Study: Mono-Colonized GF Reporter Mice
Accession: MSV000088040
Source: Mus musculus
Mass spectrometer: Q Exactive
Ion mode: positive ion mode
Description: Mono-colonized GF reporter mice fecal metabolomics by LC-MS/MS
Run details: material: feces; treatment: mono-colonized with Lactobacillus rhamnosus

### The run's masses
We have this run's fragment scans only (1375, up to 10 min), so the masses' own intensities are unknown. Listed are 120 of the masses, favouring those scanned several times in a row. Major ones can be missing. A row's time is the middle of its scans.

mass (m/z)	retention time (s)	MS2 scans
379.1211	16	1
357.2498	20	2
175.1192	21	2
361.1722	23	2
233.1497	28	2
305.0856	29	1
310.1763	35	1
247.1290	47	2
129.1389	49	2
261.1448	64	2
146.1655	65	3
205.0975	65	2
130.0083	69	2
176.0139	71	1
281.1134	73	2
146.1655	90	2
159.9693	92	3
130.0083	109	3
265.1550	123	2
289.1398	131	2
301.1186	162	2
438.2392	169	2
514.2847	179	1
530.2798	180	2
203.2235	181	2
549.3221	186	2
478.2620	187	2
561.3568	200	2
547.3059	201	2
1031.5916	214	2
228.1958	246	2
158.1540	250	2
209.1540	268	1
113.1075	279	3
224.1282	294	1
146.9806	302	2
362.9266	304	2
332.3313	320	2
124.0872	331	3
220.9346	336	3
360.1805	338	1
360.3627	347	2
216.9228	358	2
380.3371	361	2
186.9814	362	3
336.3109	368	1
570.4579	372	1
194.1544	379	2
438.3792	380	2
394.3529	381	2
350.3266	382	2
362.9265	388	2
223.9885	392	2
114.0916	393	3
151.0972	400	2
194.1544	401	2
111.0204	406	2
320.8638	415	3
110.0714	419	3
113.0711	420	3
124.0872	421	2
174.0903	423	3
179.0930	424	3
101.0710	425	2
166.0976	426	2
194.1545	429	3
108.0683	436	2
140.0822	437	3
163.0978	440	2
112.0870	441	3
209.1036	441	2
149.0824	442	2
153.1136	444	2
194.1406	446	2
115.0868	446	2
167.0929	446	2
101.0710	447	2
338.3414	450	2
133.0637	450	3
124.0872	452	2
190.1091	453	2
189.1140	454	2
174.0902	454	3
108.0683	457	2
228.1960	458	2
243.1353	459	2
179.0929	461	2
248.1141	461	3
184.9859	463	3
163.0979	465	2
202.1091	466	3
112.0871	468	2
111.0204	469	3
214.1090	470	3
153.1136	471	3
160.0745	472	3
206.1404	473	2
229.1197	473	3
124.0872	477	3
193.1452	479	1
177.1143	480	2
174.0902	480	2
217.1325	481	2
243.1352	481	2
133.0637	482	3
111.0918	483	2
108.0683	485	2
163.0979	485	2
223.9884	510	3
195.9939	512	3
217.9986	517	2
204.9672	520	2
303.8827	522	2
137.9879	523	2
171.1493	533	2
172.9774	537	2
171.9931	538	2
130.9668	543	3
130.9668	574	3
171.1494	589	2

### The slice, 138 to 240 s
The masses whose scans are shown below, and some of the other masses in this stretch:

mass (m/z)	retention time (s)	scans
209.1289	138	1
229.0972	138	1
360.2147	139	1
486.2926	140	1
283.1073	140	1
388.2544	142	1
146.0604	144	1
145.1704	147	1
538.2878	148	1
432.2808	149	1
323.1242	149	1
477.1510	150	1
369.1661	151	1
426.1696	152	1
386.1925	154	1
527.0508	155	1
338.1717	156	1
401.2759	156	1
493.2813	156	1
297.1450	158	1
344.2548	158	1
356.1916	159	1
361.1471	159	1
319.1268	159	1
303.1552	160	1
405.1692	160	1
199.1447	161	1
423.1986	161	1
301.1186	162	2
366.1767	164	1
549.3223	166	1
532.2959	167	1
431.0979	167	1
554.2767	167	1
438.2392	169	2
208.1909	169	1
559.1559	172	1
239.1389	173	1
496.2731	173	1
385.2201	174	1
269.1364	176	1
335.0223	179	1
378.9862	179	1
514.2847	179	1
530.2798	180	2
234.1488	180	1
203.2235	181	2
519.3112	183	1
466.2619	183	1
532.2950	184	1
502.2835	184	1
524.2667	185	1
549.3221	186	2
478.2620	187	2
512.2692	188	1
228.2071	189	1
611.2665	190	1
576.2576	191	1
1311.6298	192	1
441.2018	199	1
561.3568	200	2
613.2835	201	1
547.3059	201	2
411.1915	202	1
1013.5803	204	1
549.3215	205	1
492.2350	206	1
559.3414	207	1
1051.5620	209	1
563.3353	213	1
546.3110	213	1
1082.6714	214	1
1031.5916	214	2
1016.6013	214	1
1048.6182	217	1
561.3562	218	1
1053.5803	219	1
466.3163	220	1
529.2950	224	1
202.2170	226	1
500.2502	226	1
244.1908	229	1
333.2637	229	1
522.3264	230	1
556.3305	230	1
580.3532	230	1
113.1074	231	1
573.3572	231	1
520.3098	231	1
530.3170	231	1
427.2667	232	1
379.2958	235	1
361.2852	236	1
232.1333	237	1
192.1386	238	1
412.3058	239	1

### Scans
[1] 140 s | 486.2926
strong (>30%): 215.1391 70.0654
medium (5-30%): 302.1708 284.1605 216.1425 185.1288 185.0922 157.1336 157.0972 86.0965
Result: Likely formula C22H39N5O7 ([M+H]+, ion C22H40N5O7+). (p = 1.00). Class: Polypeptides.
Chance of each structure for C22H39N5O7 [M+H]+: CC(C)CC(NC(=O)C(C)N)C(=O)NC(CO)C(=O)N1CCCC1C(=O)NC(C(=O)O)C(C)C (in silico) (6%) | CC(C)CC(N)C(=O)NC(C)C(=O)NC(CO)C(=O)N1CCCC1C(=O)NC(C(=O)O)C(C)C (in silico) (6%) | other (88%)
Fragment ions: 70.0654: C4H8N+ | 86.0965: C5H12N+ | 157.0972: C7H13N2O2+ | 157.1336: C8H17N2O+ | 185.0922: C8H13N2O3+ | 185.1288: C9H17N2O2+ | 215.1391: C10H19N2O3+ | 284.1605: C13H22N3O4+ | 302.1708: C13H24N3O5+ (C9H16N2O2 lost)

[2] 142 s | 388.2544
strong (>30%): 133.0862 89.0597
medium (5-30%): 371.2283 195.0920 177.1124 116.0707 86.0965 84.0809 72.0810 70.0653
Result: Ion formula C16H38NO9+; adduct and structure open. (p = 0.99). Class: Organooxygen compounds.
Fragment ions: 89.0597: C4H9O2+ | 133.0862: C6H13O3+ | 177.1124: C8H17O4+ | 371.2283: C16H35O9+ (NH3 lost)

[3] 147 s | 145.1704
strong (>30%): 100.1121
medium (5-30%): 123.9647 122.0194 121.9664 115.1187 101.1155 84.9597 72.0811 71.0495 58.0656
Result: Likely formula C8H20N2 ([M+H]+, ion C8H21N2+). (p = 0.91). Class: Organonitrogen compounds.
Chance of each structure for C8H20N2 [M+H]+: N,N'-diethylbutane-1,4-diamine, CCNCCCCNCC (22%) | other (78%)
Fragment ions: 58.0656: C3H8N+ (C5H13N lost) | 72.0811: C4H10N+ (C4H11N lost) | 100.1121: C6H14N+ (C2H7N lost)

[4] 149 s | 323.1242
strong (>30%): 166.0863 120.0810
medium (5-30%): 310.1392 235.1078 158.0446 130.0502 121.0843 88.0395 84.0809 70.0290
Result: Likely formula C15H18N2O6 ([M+H]+, ion C15H19N2O6+). (p = 0.99). Class: Carboxylic acids and derivatives.
Chance of each structure for C15H18N2O6 [M+H]+: CC(=O)NC(CC(=O)O)C(=O)NC(Cc1ccccc1)C(=O)O (in silico) (21%) | other (79%)
Fragment ions: 70.0290: C3H4NO+ | 84.0809: C5H10N+ | 88.0395: C3H6NO2+ | 120.0810: C8H10N+ | 130.0502: C5H8NO3+ (C10H11NO3 lost) | 158.0446: C6H8NO4+ (C9H11NO2 lost) | 166.0863: C9H12NO2+ (C6H7NO4 lost) | 235.1078: C12H15N2O3+ (C3H4O3 lost)

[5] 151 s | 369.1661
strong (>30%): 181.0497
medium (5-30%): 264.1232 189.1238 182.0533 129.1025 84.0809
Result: Likely formula C17H24N2O7 ([M+H]+, ion C17H25N2O7+). (p = 0.99). Class: Carboxylic acids and derivatives.
Chance of each structure for C17H24N2O7 [M+H]+: COc1cc(C(=O)NCCCCC(NC(C)=O)C(=O)O)cc(OC)c1O (in silico) (21%) | other (79%)
Fragment ions: 84.0809: C5H10N+ | 129.1025: C6H13N2O+ | 181.0497: C9H9O4+ (C8H16N2O3 lost) | 189.1238: C8H17N2O3+ (C9H8O4 lost) | 264.1232: C14H18NO4+ (C3H7NO3 lost)

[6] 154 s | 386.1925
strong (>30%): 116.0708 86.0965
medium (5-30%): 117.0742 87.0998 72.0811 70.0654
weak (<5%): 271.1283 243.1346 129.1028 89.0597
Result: Likely formula C17H27N3O7 ([M+H]+, ion C17H28N3O7+). (p = 0.98). Class: Carboxylic acids and derivatives.
Fragment ions: 70.0654: C4H8N+ | 72.0811: C4H10N+ | 86.0965: C5H12N+ | 116.0708: C5H10NO2+ | 271.1283: C12H19N2O5+ (C5H9NO2 lost)

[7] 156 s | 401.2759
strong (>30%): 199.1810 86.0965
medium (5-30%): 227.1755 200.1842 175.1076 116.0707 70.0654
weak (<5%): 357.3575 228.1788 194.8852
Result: Likely formula C19H36N4O5 ([M+H]+, ion C19H37N4O5+). (p = 0.96). Class: Polypeptides.
Fragment ions: 70.0654: C4H8N+ | 86.0965: C5H12N+ | 116.0707: C5H10NO2+ | 175.1076: C7H15N2O3+ | 199.1810: C11H23N2O+ | 227.1755: C12H23N2O2+ (C7H14N2O3 lost)

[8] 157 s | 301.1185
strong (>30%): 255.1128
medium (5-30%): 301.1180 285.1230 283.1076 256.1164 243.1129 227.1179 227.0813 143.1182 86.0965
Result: Likely formula C16H16N2O4 ([M+H]+, ion C16H17N2O4+). (p = 0.91).
Fragment ions: 227.0813: C13H11N2O2+ (C3H6O2 lost) | 227.1179: C14H15N2O+ (C2H2O3 lost) | 243.1129: C14H15N2O2+ (C2H2O2 lost) | 255.1128: C15H15N2O2+ (CH2O2 lost) | 283.1076: C16H15N2O3+ (H2O lost) | 301.1180: C16H17N2O4+ precursor

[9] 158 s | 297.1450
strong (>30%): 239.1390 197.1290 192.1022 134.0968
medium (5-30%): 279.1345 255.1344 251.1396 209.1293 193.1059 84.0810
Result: Likely formula C14H20N2O5 ([M+H]+, ion C14H21N2O5+). (p = 0.97). Class: Carboxylic acids and derivatives.
Chance of each structure for C14H20N2O5 [M+H]+: CC(=O)NC(CCCCn1cccc1C(=O)CO)C(=O)O (in silico) (11%) | CC(=O)NC(CCCCn1c(C=O)ccc1CO)C(=O)O (in silico) (3%) | other (86%)
Fragment ions: 84.0810: C5H10N+ | 134.0968: C9H12N+ (C5H9NO5 lost) | 192.1022: C11H14NO2+ (C3H7NO3 lost) | 197.1290: C10H17N2O2+ (C4H4O3 lost) | 209.1293: C11H17N2O2+ (C3H4O3 lost) | 239.1390: C12H19N2O3+ (C2H2O2 lost) | 251.1396: C13H19N2O3+ (CH2O2 lost) | 255.1344: C12H19N2O4+ (C2H2O lost) | 279.1345: C14H19N2O4+ (H2O lost)

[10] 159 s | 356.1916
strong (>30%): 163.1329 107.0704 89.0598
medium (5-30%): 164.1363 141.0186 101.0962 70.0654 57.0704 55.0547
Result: Likely formula C14H26O9 ([M+NH4]+, ion C14H30NO9+). (p = 1.00). Class: Organooxygen compounds.
Chance of each structure for C14H26O9 [M+NH4]+: CCCCOCCOCCOC1OC(C(=O)O)C(O)C(O)C1O (in silico) (22%) | other (78%)
Fragment ions: 55.0547: C4H7+ | 57.0704: C4H9+ | 89.0598: C4H9O2+ | 101.0962: C6H13O+ | 107.0704: C4H11O3+ | 141.0186: C6H5O4+ | 163.1329: C8H19O3+ (C6H11NO6 lost)

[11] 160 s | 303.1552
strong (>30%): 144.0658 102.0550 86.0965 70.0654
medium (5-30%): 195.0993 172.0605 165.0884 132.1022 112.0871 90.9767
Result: Likely formula C13H22N2O6 ([M+H]+, ion C13H23N2O6+). (p = 0.98). Class: Carboxylic acids and derivatives.
Fragment ions: 70.0654: C4H8N+ | 86.0965: C5H12N+ | 102.0550: C4H8NO2+ | 132.1022: C6H14NO2+ (C7H9NO4 lost) | 144.0658: C6H10NO3+ (C7H13NO3 lost) | 172.0605: C7H10NO4+ (C6H13NO2 lost)

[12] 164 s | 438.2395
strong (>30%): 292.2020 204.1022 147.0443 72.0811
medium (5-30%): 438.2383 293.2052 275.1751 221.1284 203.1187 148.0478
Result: [M+H]+ of C25H31N3O4. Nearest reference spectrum Dicoumaroyl Spermidine, O=C(C=Cc1ccc(O)cc1)NCCCCNCCCNC(=O)C=Cc1ccc(O)cc1; the fit is partial, so an isomer is as likely. Belongs to Benzenoids / Benzene and substituted derivatives.
Fragment ions: 72.0811: C4H10N+ | 147.0443: C9H7O2+ | 203.1187: C12H15N2O+ | 204.1022: C12H14NO2+ | 221.1284: C12H17N2O2+ | 275.1751: C16H23N2O2+ (C9H9NO2 lost) | 292.2020: C16H26N3O2+ (C9H6O2 lost) | 438.2383: C25H32N3O4+ precursor

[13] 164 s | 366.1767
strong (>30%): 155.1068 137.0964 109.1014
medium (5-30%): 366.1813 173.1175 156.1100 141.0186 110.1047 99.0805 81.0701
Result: Likely formula C15H24O9 ([M+NH4]+, ion C15H28NO9+). (p = 0.91).
Fragment ions: 81.0701: C6H9+ | 99.0805: C6H11O+ | 109.1014: C8H13+ | 137.0964: C9H13O+ | 141.0186: C6H5O4+ | 155.1068: C9H15O2+ | 173.1175: C9H17O3+ (C6H11NO6 lost)

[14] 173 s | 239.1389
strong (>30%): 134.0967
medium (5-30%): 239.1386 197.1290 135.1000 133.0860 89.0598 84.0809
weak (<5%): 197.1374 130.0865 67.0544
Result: Best ion formula, uncertain: C12H19N2O3+. (p = 0.72). Class: Carboxylic acids and derivatives.
Chance of each structure for C12H18N2O3 [M+H]+: CC(=O)NC(CCCCn1cccc1)C(=O)O (in silico) (17%) | other (83%)
Fragment ions: 84.0809: C5H10N+ (C7H9NO3 lost) | 130.0865: C6H12NO2+ (C6H7NO lost) | 134.0967: C9H12N+ (C3H7NO3 lost) | 197.1290: C10H17N2O2+ (C2H2O lost) | 239.1386: C12H19N2O3+ precursor

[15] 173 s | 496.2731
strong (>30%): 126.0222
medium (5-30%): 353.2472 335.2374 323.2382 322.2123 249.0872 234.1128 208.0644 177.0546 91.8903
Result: Ion formula C26H42NO6S+; adduct and structure open. (p = 0.97). Class: Steroids and steroid derivatives.
Fragment ions: 126.0222: C2H8NO3S+ | 177.0546: C10H9O3+ | 208.0644: C7H14NO4S+ | 234.1128: C13H16NO3+ | 323.2382: C23H31O+ | 335.2374: C24H31O+ | 353.2472: C24H33O2+

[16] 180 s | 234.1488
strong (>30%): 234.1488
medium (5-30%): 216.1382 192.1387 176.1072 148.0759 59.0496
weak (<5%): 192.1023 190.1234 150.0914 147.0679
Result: Ion formula C14H20NO2+; adduct and structure open. (p = 0.97).
Fragment ions: 59.0496: C3H7O+ (C11H13NO lost) | 147.0679: C9H9NO+• | 148.0759: C9H10NO+ (C5H10O lost) | 150.0914: C9H12NO+ (C5H8O lost) | 176.1072: C11H14NO+ (C3H6O lost) | 190.1234: C12H16NO+ (C2H4O lost) | 192.1023: C11H14NO2+ (C3H6 lost) | 192.1387: C12H18NO+ (C2H2O lost) | 216.1382: C14H18NO+ (H2O lost) | 234.1488: C14H20NO2+ precursor

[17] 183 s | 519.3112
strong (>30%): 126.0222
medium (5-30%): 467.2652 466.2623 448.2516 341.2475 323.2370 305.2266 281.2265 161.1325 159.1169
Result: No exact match. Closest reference: taurohyocholic acid, CC(CCC(=O)NCCS(=O)(=O)O)C1CCC2C3C(O)C(O)C4CC(O)CCC4(C)C3CCC12C ([M+NH4]+ 533.3255), shifted by -14.0157 (-CH2). Ion C25H47N2O7S+, neutral C25H43NO7S. The link is tentative.
Fragment ions: 126.0222: C2H8NO3S+ | 159.1169: C12H15+ | 161.1325: C12H17+ | 341.2475: C23H33O2+

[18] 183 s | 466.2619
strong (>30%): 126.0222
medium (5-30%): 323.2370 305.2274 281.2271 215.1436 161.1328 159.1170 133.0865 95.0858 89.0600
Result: Elutes with scan 17, and together they fit one molecule, C25H43NO7S, as [M+NH4]+ there and [M+H-2H2O]+ here. That would make the ion C25H40NO5S+.
Fragment ions: 95.0858: C7H11+ | 126.0222: C2H8NO3S+ | 159.1170: C12H15+ | 161.1328: C12H17+ | 215.1436: C15H19O+ | 281.2271: C21H29+ (C4H11NO5S lost) | 305.2274: C23H29+ | 323.2370: C23H31O+

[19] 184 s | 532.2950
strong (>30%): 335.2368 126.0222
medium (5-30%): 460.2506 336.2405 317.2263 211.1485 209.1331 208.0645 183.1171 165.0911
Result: Likely formula C26H45NO8S ([M+H]+, ion C26H46NO8S+). (p = 0.92). Class: Steroids and steroid derivatives.
Chance of each structure for C26H45NO8S [M+H]+: CC(CCC(=O)NCCS(=O)(=O)O)C1CCC2(O)C3C(O)CC4CC(O)CC(O)C4(C)C3CCC12C (4%) | CC(CCC(=O)NCCS(=O)(=O)O)C1CCC2C3C(O)C(O)C4CC(O)CCC4(C)C3CC(O)C12C (in silico) (3%) | CC(CCC(=O)NCCS(=O)(=O)O)C1C(O)CC2C3C(O)C(O)C4CC(O)CCC4(C)C3CCC21C (in silico) (3%) | other (90%)
Fragment ions: 126.0222: C2H8NO3S+ | 165.0911: C10H13O2+ | 183.1171: C14H15+ | 208.0645: C7H14NO4S+ | 209.1331: C16H17+ | 211.1485: C16H19+ | 317.2263: C24H29+ | 335.2368: C24H31O+ | 460.2506: C26H38NO4S+

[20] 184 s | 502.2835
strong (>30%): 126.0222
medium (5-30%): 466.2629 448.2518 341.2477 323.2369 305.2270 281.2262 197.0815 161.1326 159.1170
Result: Elutes with scan 17, and together they fit one molecule, C25H43NO7S, as [M+NH4]+ there and [M+H]+ here. That would make the ion C25H44NO7S+.
Chance of each structure for C25H43NO7S [M+H]+: CC(CC(=O)NCCS(=O)(=O)O)C1CCC2C3C(O)C(O)C4CC(O)CCC4(C)C3CCC12C (in silico) (15%) | other (85%)
Fragment ions: 126.0222: C2H8NO3S+ | 159.1170: C12H15+ | 161.1326: C12H17+ | 197.0815: C10H13O4+ | 305.2270: C23H29+ | 323.2369: C23H31O+ | 341.2477: C23H33O2+ | 448.2518: C25H38NO4S+ (3 H2O lost) | 466.2629: C25H40NO5S+ (2 H2O lost)

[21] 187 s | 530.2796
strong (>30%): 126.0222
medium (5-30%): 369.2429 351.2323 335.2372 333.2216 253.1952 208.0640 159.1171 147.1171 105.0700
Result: Best ion formula, uncertain: C26H44NO8S+. (p = 0.70). Class: Steroids and steroid derivatives.
Chance of each structure for C26H43NO8S [M+H]+: CC(C=CC(=O)NCCS(=O)(=O)O)C1CCC2C3C(O)C(O)C4CC(O)CCC4(C)C3CC(O)C12C (9%) | CC(CCC(=O)NCCS(=O)(=O)O)C1CCC2C3C(OO)C=C4CC(O)CCC4(C)C3CC(O)C12C (in silico) (3%) | other (88%)
Fragment ions: 105.0700: C8H9+ | 126.0222: C2H8NO3S+ | 147.1171: C11H15+ | 159.1171: C12H15+ | 208.0640: C7H14NO4S+ | 253.1952: C19H25+ | 333.2216: C24H29O+ | 335.2372: C24H31O+ | 351.2323: C24H31O2+ | 369.2429: C24H33O3+

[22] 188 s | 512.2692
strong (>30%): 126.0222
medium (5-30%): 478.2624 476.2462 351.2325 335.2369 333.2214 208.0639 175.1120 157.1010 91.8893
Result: Best ion formula, uncertain: C26H42NO7S+. This ion alone may not settle the call. (p = 0.54).
Fragment ions: 126.0222: C2H8NO3S+ | 157.1010: C12H13+ | 175.1120: C12H15O+ | 208.0639: C7H14NO4S+ | 333.2214: C24H29O+ | 335.2369: C24H31O+ | 351.2325: C24H31O2+ | 476.2462: C26H38NO5S+ (2 H2O lost)

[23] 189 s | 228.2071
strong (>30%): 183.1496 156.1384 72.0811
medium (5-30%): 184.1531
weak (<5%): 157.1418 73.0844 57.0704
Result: Ion formula C12H26N3O+; adduct and structure open. (p = 0.92).
Fragment ions: 72.0811: C4H10N+ (C8H16N2O lost) | 156.1384: C9H18NO+ (C3H8N2 lost) | 183.1496: C10H19N2O+ (C2H7N lost)

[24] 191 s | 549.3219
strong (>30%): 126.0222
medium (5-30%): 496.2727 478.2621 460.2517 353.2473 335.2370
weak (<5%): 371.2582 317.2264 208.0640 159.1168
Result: Appears at about the same time as scan 19, and the two masses fit one molecule, C26H45NO8S, as [M+H]+ there and [M+NH4]+ here. That would make the ion C26H49N2O8S+.
Fragment ions: 126.0222: C2H8NO3S+ | 159.1168: C12H15+ | 208.0640: C7H14NO4S+ | 371.2582: C24H35O3+

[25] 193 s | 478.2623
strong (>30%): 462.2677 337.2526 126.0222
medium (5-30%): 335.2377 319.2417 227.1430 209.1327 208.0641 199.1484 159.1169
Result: Ion formula C26H40NO5S+; adduct and structure open. (p = 0.91). Class: Steroids and steroid derivatives.
Fragment ions: 126.0222: C2H8NO3S+ | 159.1169: C12H15+ | 199.1484: C15H19+ | 208.0641: C7H14NO4S+ | 209.1327: C16H17+ | 227.1430: C16H19O+ | 319.2417: C24H31+ | 335.2377: C24H31O+ | 337.2526: C24H33O+ (C2H7NO4S lost)

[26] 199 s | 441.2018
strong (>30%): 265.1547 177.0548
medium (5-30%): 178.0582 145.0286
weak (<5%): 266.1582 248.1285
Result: C24H28N2O6, seen as [M+H]+. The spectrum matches Diferuloyl putrescine, COc1cc(C=CC(=O)NCCCCNC(=O)C=Cc2ccc(O)c(OC)c2)ccc1O (MSI level 2). Class: Benzenoids > Phenols.
Fragment ions: 145.0286: C9H5O2+ | 177.0548: C10H9O3+ feruloyl acylium | 248.1285: C14H18NO3+ (C10H11NO3 lost) | 265.1547: C14H21N2O3+ (C10H8O3 lost)

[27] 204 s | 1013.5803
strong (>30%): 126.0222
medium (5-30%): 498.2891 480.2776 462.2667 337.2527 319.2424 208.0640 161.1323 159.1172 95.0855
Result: Ion formula C52H89N2O13S2+; adduct and structure open. This ion alone may not settle the call. (p = 0.91).
Fragment ions: 95.0855: C7H11+ | 126.0222: C2H8NO3S+ | 159.1172: C12H15+ | 161.1323: C12H17+ | 208.0640: C7H14NO4S+ | 462.2667: C26H40NO4S+ | 498.2891: C26H44NO6S+

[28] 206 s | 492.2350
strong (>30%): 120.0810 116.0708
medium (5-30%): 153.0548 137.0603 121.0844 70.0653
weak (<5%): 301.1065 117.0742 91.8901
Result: Likely formula C24H33N3O8 ([M+H]+, ion C24H34N3O8+). (p = 0.96). Class: Carboxylic acids and derivatives.
Fragment ions: 70.0653: C4H8N+ | 116.0708: C5H10NO2+ | 120.0810: C8H10N+ | 137.0603: C8H9O2+ | 153.0548: C8H9O3+

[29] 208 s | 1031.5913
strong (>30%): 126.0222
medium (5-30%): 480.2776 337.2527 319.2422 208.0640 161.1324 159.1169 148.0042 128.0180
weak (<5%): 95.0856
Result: Ion formula C52H91N2O14S2+; adduct and structure open. (p = 0.99). Class: Steroids and steroid derivatives.
Fragment ions: 95.0856: C7H11+ | 126.0222: C2H8NO3S+ | 159.1169: C12H15+ | 161.1324: C12H17+ | 208.0640: C7H14NO4S+

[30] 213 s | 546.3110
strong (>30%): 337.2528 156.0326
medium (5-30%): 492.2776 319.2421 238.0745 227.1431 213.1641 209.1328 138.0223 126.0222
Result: Level 3: related to the [M+H]+ ion of Taurocholic acid, CC(CCC(=O)NCCS(=O)(=O)O)C1CCC2C3C(O)CC4CC(O)CCC4(C)C3CC(O)C12C, with +CH2O (+30.0106 Da). Ion C27H48NO8S+, neutral C27H47NO8S. The formula is firmer than the structure.
Fragment ions: 126.0222: C2H8NO3S+ | 156.0326: C3H10NO4S+ | 209.1328: C16H17+ | 213.1641: C16H21+ | 227.1431: C16H19O+ | 238.0745: C8H16NO5S+ | 319.2421: C24H31+ | 337.2528: C24H33O+ | 492.2776: C27H42NO5S+ (3 H2O lost)

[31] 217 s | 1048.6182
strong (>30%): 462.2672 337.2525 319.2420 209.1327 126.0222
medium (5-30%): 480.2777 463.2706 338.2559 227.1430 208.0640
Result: [2M+NH4]+ of C26H45NO7S; probably Taurocholic acid, CC(CCC(=O)NCCS(=O)(=O)O)C1CCC2C3C(O)CC4CC(O)CCC4(C)C3CC(O)C12C or a near isomer. (p = 0.75). Class: Steroids and steroid derivatives. This ion alone may not settle the call.
Fragment ions: 126.0222: C2H8NO3S+ | 208.0640: C7H14NO4S+ | 227.1430: C16H19O+

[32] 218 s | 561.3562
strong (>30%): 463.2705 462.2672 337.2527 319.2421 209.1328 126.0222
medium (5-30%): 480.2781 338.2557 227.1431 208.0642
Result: Likely formula C28H49NO7S ([M+NH4]+, ion C28H53N2O7S+). (p = 0.75).
Fragment ions: 126.0222: C2H8NO3S+ | 208.0642: C7H14NO4S+ | 227.1431: C16H19O+ | 319.2421: C16H35N2O2S+ | 337.2527: C16H37N2O3S+ | 462.2672: C26H40NO4S+ | 480.2781: C26H42NO5S+

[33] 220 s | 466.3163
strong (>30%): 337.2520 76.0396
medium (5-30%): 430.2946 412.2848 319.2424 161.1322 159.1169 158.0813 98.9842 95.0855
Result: [M+H]+ of C26H43NO6. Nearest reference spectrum glycohyocholic acid, CC(CCC(=O)NCC(=O)O)C1CCC2C3C(O)C(O)C4CC(O)CCC4(C)C3CCC12C; the fit is partial, so an isomer is as likely. Ambiguous: glycocholic acid (CC(CCC(=O)NCC(=O)O)C1CCC2C3C(O)CC4CC(O)CCC4(C)C3CC(O)C12C) fits too. (Steroids and steroid derivatives).
Fragment ions: 76.0396: C2H6NO2+ | 95.0855: C7H11+ | 158.0813: C7H12NO3+ | 159.1169: C12H15+ | 161.1322: C12H17+ | 319.2424: C24H31+ | 337.2520: C24H33O+ | 412.2848: C26H38NO3+ (3 H2O lost)

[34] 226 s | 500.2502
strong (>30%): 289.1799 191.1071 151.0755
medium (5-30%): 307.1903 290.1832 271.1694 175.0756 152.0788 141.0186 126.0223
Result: Likely formula C24H34O10 ([M+NH4]+, ion C24H38NO10+). (p = 0.98).
Fragment ions: 141.0186: C6H5O4+ | 151.0755: C9H11O2+ | 175.0756: C11H11O2+ | 191.1071: C12H15O2+ | 271.1694: C18H23O2+ | 289.1799: C18H25O3+ | 307.1903: C18H27O4+ (C6H11NO6 lost)

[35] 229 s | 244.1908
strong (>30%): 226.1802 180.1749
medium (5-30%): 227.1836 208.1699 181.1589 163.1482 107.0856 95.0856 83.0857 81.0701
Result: Likely formula C13H25NO3 ([M+H]+, ion C13H26NO3+). (p = 0.98). Class: Fatty Acyls.
Chance of each structure for C13H25NO3 [M+H]+: 13-amino-13-oxotridecanoic acid, NC(=O)CCCCCCCCCCCC(=O)O (in silico) (21%) | other (79%)
Fragment ions: 81.0701: C6H9+ (C7H17NO3 lost) | 83.0857: C6H11+ (C7H15NO3 lost) | 95.0856: C7H11+ (C6H15NO3 lost) | 107.0856: C8H11+ | 163.1482: C12H19+ | 180.1749: C12H22N+ (CH2O2 + H2O lost) | 181.1589: C12H21O+ (CH5NO2 lost) | 208.1699: C13H22NO+ (2 H2O lost) | 226.1802: C13H24NO2+ (H2O lost)

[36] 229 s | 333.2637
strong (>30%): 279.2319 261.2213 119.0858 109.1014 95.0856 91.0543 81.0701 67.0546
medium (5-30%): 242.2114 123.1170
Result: Likely formula C18H36O5 ([M+H]+, ion C18H37O5+). (p = 0.95). Class: Fatty Acyls.
Chance of each structure for C18H36O5 [M+H]+: CCCCCC(O)C(O)CC(O)CCCCCCCCC(=O)O (in silico) (5%) | 9,10,13-trihydroxystearic acid, CCCCCC(O)CCC(O)C(O)CCCCCCCC(=O)O (4%) | 9,12,13-trihydroxyoctadecanoic acid, CCCCCC(O)C(O)CCC(O)CCCCCCCC(=O)O (in silico) (3%) | other (88%)
Fragment ions: 67.0546: C5H7+ | 81.0701: C6H9+ | 91.0543: C7H7+ | 95.0856: C7H11+ | 109.1014: C8H13+ | 119.0858: C9H11+ | 123.1170: C9H15+ | 261.2213: C18H29O+ | 279.2319: C18H31O2+ (3 H2O lost)

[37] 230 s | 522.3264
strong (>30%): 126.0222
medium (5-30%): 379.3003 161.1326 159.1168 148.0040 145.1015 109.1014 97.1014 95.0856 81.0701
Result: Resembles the [M+H-2H2O]+ spectrum of (((7a,12b)-7,12-dihydroxy-24-oxocholan-24-yl)amino)ethanesulfonic acid (CC(CCC(=O)NCCS(=O)(=O)O)C1CCC2C3C(O)CC4CCCCC4(C)C3CC(O)C12C, m/z 464.2829); the precursor differs by +C3H6O. That gives C29H48NO5S+. The scaffold is a hypothesis.
Fragment ions: 81.0701: C6H9+ | 95.0856: C7H11+ | 109.1014: C8H13+ | 126.0222: C2H8NO3S+ | 145.1015: C11H13+ | 159.1168: C12H15+ | 161.1326: C12H17+ | 379.3003: C27H39O+

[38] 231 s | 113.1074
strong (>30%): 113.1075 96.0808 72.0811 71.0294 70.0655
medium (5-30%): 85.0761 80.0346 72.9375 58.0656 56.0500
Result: Ion formula C6H13N2+; adduct and structure open. (p = 1.00).
Fragment ions: 56.0500: C3H6N+ (C3H7N lost) | 58.0656: C3H8N+ (C3H5N lost) | 70.0655: C4H8N+ (C2H5N lost) | 72.0811: C4H10N+ (C2H3N lost) | 85.0761: C4H9N2+ (C2H4 lost) | 96.0808: C6H10N+ (NH3 lost) | 113.1075: C6H13N2+ precursor

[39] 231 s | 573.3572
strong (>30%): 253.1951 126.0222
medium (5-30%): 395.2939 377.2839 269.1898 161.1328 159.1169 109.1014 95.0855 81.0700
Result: Likely formula C29H49NO7S ([M+NH4]+, ion C29H53N2O7S+). (p = 0.87). Class: Steroids and steroid derivatives.
Fragment ions: 81.0700: C6H9+ | 95.0855: C7H11+ | 109.1014: C8H13+ | 126.0222: C2H8NO3S+ | 159.1169: C12H15+ | 161.1328: C12H17+ | 253.1951: C19H25+ | 269.1898: C19H25O+

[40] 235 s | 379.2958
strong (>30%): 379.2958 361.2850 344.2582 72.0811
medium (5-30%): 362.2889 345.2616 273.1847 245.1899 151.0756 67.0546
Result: Likely formula C22H38N2O3 ([M+H]+, ion C22H39N2O3+). (p = 0.88).
Fragment ions: 67.0546: C5H7+ | 72.0811: C4H10N+ | 151.0756: C9H11O2+ | 245.1899: C17H25O+ (C5H14N2O2 lost) | 344.2582: C22H34NO2+ (H2O + NH3 lost) | 361.2850: C22H37N2O2+ (H2O lost) | 379.2958: C22H39N2O3+ precursor

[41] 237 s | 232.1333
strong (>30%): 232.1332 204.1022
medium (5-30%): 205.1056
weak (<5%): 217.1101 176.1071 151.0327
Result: Ion formula C14H18NO2+; adduct and structure open. (p = 0.99).
Fragment ions: 204.1022: C12H14NO2+ (C2H4 lost) | 232.1332: C14H18NO2+ precursor

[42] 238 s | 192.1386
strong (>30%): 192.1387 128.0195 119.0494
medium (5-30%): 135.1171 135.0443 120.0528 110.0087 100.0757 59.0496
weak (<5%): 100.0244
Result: Ion formula C12H18NO+; adduct and structure open. (p = 1.00). Class: Benzene and substituted derivatives.
Fragment ions: 59.0496: C3H7O+ (C9H11N lost) | 100.0757: C5H10NO+ (C7H8 lost) | 119.0494: C8H7O+ (C4H11N lost) | 135.1171: C10H15+ (C2H3NO lost) | 192.1387: C12H18NO+ precursor

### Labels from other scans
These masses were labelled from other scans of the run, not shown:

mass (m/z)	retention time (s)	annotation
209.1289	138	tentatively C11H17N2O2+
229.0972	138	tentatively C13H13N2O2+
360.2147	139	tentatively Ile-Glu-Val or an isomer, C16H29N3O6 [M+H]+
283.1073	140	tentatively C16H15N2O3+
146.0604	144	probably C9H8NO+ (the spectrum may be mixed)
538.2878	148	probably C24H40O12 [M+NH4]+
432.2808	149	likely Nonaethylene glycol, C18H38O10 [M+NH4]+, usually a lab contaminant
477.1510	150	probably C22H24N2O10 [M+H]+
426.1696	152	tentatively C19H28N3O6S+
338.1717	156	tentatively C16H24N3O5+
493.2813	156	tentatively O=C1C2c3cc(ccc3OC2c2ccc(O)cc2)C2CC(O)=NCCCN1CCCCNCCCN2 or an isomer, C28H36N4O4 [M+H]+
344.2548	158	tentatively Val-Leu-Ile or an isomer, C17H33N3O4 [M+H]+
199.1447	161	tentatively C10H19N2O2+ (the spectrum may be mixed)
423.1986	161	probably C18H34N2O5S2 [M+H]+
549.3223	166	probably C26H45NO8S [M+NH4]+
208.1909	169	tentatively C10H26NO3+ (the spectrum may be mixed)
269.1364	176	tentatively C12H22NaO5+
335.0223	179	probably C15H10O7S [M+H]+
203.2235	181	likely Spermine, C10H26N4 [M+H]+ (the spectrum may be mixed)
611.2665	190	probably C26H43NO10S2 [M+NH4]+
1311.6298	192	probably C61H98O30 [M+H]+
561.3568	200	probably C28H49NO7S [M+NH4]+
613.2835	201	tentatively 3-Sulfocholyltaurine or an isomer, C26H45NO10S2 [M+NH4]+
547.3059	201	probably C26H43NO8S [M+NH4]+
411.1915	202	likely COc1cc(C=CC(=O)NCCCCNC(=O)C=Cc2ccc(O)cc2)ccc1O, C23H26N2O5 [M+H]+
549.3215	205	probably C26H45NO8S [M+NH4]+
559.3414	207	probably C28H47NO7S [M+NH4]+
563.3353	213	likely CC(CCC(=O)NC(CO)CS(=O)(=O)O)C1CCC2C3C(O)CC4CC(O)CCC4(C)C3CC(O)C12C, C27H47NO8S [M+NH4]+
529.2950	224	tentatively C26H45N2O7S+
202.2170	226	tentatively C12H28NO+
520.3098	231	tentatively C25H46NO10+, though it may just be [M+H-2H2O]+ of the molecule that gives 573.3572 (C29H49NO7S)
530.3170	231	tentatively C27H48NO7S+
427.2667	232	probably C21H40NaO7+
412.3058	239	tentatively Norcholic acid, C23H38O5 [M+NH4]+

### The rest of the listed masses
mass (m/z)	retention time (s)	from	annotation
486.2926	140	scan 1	probably C22H39N5O7 [M+H]+
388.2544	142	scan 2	C16H38NO9+
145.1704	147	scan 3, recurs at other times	probably C8H20N2 [M+H]+ (perhaps background, or a peak's tail)
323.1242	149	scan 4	probably C15H18N2O6 [M+H]+
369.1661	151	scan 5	probably C17H24N2O7 [M+H]+
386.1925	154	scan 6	probably C17H27N3O7 [M+H]+
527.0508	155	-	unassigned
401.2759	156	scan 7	probably C19H36N4O5 [M+H]+
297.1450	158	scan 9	probably C14H20N2O5 [M+H]+
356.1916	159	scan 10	probably C14H26O9 [M+NH4]+
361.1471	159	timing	probably [M+Na]+ of the molecule that gives 356.1916 (C14H26O9)
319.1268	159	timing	probably [M+Na]+ of the molecule that gives 297.1450 (C14H20N2O5)
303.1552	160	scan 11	probably C13H22N2O6 [M+H]+
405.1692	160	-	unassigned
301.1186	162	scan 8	probably C16H16N2O4 [M+H]+
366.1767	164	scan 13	probably C15H24O9 [M+NH4]+
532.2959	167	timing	probably [M+H]+ of the molecule that gives 549.3223 (C26H45NO8S)
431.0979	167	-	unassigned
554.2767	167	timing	probably [M+Na]+ of the molecule that gives 549.3223 (C26H45NO8S)
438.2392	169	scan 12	tentatively Dicoumaroyl Spermidine or an isomer, C25H31N3O4 [M+H]+
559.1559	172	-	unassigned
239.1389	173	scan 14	tentatively C12H19N2O3+
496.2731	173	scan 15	C26H42NO6S+
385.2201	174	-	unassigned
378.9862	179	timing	probably [M+2Na-H]+ of the molecule that gives 335.0223 (C15H10O7S)
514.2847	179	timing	probably [M+H-H2O]+ of the molecule that gives 532.2950 (C26H45NO8S)
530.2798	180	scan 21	tentatively C26H44NO8S+
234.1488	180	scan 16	C14H20NO2+
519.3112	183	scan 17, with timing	probably [M+NH4]+ of the molecule that gives 502.2835 (C25H43NO7S)
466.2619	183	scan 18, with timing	probably [M+H-2H2O]+ of the molecule that gives 502.2835 (C25H43NO7S)
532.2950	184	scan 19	probably C26H45NO8S [M+H]+
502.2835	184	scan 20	probably C25H43NO7S [M+H]+
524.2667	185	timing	probably [M+Na]+ of the molecule that gives 502.2835 (C25H43NO7S)
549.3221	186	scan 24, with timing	probably [M+NH4]+ of the molecule that gives 532.2950 (C26H45NO8S)
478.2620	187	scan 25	C26H40NO5S+
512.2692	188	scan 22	tentatively C26H42NO7S+
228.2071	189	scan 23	C12H26N3O+
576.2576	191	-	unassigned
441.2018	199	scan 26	putatively Diferuloyl putrescine, C24H28N2O6 [M+H]+
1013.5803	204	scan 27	probably C52H89N2O13S2+
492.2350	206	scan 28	probably C24H33N3O8 [M+H]+
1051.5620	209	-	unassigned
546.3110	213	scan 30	probably C27H47NO8S [M+H]+
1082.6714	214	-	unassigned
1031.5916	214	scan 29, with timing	probably [2M+H]+ of the molecule that gives 1048.6182 (likely Taurocholic acid or an isomer)
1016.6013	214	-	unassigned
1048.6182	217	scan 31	likely Taurocholic acid or an isomer, C26H45NO7S [2M+NH4]+
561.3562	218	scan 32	probably C28H49NO7S [M+NH4]+
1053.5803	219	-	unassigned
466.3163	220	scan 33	tentatively glycohyocholic acid or an isomer, C26H43NO6 [M+H]+
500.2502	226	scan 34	probably C24H34O10 [M+NH4]+
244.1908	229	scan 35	probably C13H25NO3 [M+H]+
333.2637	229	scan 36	probably C18H36O5 [M+H]+
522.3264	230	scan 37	C29H48NO5S+
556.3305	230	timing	probably [M+H]+ of the molecule that gives 573.3572 (C29H49NO7S)
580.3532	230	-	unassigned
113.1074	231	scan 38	C6H13N2+
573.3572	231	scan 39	probably C29H49NO7S [M+NH4]+
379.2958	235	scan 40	probably C22H38N2O3 [M+H]+
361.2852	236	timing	probably [M+H-H2O]+ of the molecule that gives 379.2958 (C22H38N2O3)
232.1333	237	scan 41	C14H18NO2+
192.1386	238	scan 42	C12H18NO+

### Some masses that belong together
- At 158 s, 2 masses probably come from one molecule, C14H20N2O5: 297.1450 [M+H]+ and 319.1268 [M+Na]+.
- At 159 s, 2 masses probably come from one molecule, C14H26O9: 356.1916 [M+NH4]+ and 361.1471 [M+Na]+.
- At 166 s, 3 masses probably come from one molecule, C26H45NO8S: 549.3223 [M+NH4]+, 532.2959 [M+H]+ and 554.2767 [M+Na]+.
- At 179 s, 2 masses probably come from one molecule, C15H10O7S: 335.0223 [M+H]+ and 378.9862 [M+2Na-H]+.
- At 184 s, 3 masses probably come from one molecule, C26H45NO8S: 532.2950 [M+H]+, 549.3221 [M+NH4]+ and 514.2847 [M+H-H2O]+.
- At 184 s, 4 masses probably come from one molecule, C25H43NO7S: 502.2835 [M+H]+, 524.2667 [M+Na]+, 519.3112 [M+NH4]+ and 466.2619 [M+H-2H2O]+.
- At 217 s, 2 masses probably come from one molecule, likely Taurocholic acid or an isomer (C26H45NO7S): 1048.6182 [2M+NH4]+ and 1031.5916 [2M+H]+.
- At 231 s, 2 masses probably come from one molecule, C29H49NO7S: 573.3572 [M+NH4]+ and 556.3305 [M+H]+.
- At 235 s, 2 masses probably come from one molecule, C22H38N2O3: 379.2958 [M+H]+ and 361.2852 [M+H-H2O]+.